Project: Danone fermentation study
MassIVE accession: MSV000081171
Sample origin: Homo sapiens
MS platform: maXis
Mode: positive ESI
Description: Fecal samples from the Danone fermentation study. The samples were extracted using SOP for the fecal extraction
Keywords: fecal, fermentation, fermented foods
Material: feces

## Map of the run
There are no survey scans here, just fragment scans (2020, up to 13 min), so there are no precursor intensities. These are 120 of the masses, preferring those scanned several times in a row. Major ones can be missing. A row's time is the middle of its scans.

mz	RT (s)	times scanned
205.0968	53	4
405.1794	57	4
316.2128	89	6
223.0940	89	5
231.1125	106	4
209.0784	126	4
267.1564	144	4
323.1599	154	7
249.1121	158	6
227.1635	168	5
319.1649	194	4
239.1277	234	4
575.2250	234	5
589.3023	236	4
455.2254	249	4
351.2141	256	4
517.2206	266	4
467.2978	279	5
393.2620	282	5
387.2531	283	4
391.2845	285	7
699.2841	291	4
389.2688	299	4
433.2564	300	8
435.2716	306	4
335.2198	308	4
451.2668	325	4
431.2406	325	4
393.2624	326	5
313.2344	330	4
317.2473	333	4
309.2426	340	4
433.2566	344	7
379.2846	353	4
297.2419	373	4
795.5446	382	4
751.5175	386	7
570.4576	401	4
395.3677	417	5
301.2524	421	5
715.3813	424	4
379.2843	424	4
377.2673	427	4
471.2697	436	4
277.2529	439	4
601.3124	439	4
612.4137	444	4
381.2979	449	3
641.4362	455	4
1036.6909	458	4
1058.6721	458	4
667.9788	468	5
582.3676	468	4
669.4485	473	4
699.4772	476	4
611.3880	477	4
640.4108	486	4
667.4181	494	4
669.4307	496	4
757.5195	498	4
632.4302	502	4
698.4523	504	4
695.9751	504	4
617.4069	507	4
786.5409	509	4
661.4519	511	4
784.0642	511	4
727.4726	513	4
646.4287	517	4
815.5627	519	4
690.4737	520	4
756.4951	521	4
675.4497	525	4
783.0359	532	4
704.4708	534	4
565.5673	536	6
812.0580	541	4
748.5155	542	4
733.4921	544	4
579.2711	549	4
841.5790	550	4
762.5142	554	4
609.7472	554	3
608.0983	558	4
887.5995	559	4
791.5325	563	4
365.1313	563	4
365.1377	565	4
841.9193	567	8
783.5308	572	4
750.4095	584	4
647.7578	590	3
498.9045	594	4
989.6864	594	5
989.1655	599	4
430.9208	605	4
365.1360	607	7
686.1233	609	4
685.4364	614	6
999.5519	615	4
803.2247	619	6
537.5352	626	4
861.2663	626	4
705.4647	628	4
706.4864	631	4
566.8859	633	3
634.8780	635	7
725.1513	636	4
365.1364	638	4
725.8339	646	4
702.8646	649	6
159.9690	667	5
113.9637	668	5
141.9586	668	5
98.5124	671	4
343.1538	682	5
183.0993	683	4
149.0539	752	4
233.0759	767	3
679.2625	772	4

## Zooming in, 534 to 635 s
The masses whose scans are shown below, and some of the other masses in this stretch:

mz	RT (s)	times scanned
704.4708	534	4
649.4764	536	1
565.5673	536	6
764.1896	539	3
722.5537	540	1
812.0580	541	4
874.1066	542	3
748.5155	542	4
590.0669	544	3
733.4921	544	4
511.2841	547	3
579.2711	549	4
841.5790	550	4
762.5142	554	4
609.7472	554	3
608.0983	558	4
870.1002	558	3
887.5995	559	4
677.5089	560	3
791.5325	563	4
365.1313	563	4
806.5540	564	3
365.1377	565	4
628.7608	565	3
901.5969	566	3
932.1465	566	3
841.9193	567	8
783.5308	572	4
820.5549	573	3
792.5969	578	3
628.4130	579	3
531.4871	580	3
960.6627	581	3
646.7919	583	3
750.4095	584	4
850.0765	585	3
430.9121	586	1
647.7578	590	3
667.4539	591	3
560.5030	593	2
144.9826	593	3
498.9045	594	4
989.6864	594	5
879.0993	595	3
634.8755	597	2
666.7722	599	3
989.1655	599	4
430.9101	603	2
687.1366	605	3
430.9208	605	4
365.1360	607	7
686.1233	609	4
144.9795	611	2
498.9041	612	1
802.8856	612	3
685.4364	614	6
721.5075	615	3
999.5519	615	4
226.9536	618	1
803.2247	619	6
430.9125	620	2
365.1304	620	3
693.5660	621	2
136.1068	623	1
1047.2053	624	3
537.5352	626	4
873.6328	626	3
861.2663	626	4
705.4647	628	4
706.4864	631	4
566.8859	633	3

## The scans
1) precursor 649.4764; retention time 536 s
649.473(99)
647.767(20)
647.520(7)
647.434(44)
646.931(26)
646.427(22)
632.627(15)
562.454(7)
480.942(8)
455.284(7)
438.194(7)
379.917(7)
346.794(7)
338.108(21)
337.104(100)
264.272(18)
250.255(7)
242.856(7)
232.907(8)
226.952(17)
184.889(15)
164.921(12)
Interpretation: Best ion formula, uncertain: C35H66N2NaO7+. Another ion of the same compound would help confirm this.

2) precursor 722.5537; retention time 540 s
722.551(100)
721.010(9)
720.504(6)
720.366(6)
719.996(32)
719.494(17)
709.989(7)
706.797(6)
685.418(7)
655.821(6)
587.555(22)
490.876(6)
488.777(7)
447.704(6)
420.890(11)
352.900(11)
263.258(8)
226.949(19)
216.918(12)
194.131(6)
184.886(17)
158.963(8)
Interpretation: Ion formula C40H77NNaO8+; adduct and structure open. Another ion of the same compound would help confirm this.

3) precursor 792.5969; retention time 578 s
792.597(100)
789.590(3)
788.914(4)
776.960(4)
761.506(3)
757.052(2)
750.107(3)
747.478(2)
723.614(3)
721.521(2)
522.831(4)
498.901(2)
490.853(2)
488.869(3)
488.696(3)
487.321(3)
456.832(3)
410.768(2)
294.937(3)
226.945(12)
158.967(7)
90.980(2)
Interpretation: Ion formula C44H83NNaO9+; adduct and structure open. Another ion of the same compound would help confirm this.

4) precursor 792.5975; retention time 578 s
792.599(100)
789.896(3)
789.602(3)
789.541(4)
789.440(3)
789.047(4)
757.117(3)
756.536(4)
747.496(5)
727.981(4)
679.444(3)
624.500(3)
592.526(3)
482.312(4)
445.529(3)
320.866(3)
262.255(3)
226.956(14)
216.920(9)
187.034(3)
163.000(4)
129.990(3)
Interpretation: Ion formula C44H83NNaO9+; adduct and structure open. Another ion of the same compound would help confirm this.

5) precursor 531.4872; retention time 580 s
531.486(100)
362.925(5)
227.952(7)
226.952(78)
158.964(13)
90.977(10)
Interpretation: Best ion formula, uncertain: C32H64N2NaO2+. Another ion of the same compound would help confirm this.

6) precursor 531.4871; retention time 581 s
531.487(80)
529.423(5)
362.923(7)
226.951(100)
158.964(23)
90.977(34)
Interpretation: Ion formula C32H64N2NaO2+; adduct and structure open. Another ion of the same compound would help confirm this. Much of the strong signal is not assigned to this ion.

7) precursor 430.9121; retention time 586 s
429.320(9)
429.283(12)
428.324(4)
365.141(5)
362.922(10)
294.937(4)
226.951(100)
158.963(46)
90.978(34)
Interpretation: Reads as salt cluster ion. (p = 0.80)

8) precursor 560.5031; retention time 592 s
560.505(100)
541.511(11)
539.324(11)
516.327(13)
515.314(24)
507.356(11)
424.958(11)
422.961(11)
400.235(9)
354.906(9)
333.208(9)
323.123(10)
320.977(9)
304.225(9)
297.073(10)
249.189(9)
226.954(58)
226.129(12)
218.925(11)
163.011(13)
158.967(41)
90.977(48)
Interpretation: Best ion formula, uncertain: C36H66NO3+. This scan alone may not settle the call.

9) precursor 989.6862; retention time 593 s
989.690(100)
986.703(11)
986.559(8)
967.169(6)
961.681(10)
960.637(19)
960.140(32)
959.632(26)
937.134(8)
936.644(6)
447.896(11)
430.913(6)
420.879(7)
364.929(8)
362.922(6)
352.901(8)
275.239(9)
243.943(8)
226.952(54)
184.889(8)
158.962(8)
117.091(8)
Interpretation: Low-mass fragments fit 117.091 C6H13O2+.

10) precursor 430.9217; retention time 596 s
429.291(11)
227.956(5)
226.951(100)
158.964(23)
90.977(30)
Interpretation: Reads as inorganic or metal-containing ion. (p = 0.80)

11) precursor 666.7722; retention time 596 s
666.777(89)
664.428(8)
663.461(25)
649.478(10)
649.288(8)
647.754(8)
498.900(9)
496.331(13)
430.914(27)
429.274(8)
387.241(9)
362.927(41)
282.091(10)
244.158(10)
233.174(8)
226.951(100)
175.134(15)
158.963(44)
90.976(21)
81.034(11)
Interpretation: Reads as inorganic or metal-containing ion. (p = 0.80)

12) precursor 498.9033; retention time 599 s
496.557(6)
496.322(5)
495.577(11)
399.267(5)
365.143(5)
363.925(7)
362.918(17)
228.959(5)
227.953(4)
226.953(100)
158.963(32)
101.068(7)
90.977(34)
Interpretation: Reads as salt cluster ion. (p = 0.80)

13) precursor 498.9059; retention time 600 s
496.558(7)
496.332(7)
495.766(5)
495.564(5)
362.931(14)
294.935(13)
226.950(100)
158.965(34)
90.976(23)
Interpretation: Reads as inorganic or metal-containing ion. (p = 0.80)

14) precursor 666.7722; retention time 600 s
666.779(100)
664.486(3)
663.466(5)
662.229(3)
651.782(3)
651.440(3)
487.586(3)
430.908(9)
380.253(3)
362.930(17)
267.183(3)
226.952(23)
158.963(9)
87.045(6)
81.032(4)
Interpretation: Reads as inorganic or metal-containing ion. (p = 0.80)

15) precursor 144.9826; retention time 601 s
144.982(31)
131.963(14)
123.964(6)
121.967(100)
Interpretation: Reads as inorganic or metal-containing ion. (p = 0.80)

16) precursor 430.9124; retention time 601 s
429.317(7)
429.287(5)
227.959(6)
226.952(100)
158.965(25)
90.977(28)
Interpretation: Reads as salt cluster ion. (p = 0.80)

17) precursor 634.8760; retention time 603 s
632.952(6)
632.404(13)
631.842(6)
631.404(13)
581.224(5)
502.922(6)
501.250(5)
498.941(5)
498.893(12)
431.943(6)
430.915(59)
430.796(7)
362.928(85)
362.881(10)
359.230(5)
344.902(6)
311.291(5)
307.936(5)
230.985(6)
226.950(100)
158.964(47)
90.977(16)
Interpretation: Reads as salt cluster ion. (p = 0.80)

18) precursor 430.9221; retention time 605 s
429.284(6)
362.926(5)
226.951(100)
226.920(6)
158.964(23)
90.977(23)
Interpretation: Reads as inorganic or metal-containing ion. (p = 0.80)

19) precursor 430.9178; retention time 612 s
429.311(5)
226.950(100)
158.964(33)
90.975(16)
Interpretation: Reads as salt cluster ion. (p = 0.80)

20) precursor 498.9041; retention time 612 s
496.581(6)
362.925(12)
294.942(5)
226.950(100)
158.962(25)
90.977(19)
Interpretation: Reads as salt cluster ion. (p = 0.80)

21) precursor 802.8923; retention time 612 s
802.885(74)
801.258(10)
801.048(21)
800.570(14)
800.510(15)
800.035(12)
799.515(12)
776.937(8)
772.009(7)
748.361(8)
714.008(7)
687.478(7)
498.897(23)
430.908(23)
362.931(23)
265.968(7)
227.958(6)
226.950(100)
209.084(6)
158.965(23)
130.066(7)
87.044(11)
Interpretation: Low-mass fragments fit 130.066 C9H8N+, 87.044 C4H7O2+.

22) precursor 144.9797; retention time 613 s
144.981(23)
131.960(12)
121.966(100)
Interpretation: Reads as inorganic or metal-containing ion. This scan alone may not settle the call. (p = 0.56)

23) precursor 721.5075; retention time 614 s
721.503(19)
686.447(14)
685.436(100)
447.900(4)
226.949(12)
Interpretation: Best ion formula, uncertain: C44H70N2O4P+. Another ion of the same compound would help confirm this. Much of the strong signal is not assigned to this ion.

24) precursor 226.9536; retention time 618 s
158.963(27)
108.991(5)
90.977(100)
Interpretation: Reads as salt cluster ion. (p = 0.80)

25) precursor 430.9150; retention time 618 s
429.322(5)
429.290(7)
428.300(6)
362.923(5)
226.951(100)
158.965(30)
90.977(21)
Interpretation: Reads as salt cluster ion. (p = 0.80)

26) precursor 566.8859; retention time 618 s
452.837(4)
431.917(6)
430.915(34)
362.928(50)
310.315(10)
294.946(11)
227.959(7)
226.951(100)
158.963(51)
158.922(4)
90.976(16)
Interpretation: Reads as salt cluster ion. (p = 0.80)

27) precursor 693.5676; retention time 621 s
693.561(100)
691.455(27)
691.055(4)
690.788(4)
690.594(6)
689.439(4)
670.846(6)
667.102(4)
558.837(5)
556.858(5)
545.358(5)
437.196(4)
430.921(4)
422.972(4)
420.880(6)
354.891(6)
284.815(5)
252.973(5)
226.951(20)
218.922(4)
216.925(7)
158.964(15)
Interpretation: Reads as inorganic or metal-containing ion. (p = 0.65)

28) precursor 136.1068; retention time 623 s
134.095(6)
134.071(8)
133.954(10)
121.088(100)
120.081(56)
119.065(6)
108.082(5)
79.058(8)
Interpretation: Unknown.

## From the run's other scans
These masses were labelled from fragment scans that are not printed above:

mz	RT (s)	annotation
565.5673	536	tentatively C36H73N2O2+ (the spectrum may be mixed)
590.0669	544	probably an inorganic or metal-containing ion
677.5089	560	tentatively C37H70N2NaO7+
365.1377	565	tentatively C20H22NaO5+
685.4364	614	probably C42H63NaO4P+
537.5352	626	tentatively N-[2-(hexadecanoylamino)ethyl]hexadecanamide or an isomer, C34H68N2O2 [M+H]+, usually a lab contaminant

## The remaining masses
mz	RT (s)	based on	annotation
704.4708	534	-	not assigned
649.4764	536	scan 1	tentatively C35H66N2NaO7+
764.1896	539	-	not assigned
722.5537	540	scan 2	probably C40H77NNaO8+
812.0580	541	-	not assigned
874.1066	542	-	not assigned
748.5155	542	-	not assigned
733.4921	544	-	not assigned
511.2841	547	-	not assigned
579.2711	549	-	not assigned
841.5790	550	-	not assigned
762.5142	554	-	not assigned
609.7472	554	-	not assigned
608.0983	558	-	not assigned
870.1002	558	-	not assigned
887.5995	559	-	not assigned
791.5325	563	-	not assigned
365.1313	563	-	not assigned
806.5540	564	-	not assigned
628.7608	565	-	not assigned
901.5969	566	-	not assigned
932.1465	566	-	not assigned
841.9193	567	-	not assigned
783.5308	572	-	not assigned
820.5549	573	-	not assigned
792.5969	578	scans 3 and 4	probably C44H83NNaO9+
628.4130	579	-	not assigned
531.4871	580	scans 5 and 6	tentatively C32H64N2NaO2+
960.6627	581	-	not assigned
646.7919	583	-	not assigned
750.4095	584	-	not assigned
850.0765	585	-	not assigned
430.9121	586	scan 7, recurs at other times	probably a salt cluster ion (perhaps background, or a peak's tail)
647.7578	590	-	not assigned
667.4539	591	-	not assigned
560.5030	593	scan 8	tentatively C36H66NO3+
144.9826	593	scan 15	probably an inorganic or metal-containing ion
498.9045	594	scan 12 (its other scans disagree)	probably a salt cluster ion
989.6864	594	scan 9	not assigned
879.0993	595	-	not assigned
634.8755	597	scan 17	probably a salt cluster ion
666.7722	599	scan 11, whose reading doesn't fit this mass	not assigned
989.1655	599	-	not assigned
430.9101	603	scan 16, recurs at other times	probably a salt cluster ion (perhaps background, or a peak's tail)
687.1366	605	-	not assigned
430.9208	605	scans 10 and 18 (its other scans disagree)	probably an inorganic or metal-containing ion
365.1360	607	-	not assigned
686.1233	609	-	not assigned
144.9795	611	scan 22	probably an inorganic or metal-containing ion
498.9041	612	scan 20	probably a salt cluster ion
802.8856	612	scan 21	not assigned
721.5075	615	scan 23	tentatively C44H70N2O4P+ (the spectrum may be mixed)
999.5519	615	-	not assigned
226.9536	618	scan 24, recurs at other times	probably a salt cluster ion (perhaps background, or a peak's tail)
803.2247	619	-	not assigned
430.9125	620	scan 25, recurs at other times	probably a salt cluster ion (perhaps background, or a peak's tail)
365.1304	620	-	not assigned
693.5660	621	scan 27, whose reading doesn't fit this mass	not assigned
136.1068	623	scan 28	not assigned
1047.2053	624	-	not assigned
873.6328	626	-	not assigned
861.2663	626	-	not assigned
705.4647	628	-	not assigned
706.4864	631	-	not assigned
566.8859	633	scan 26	probably a salt cluster ion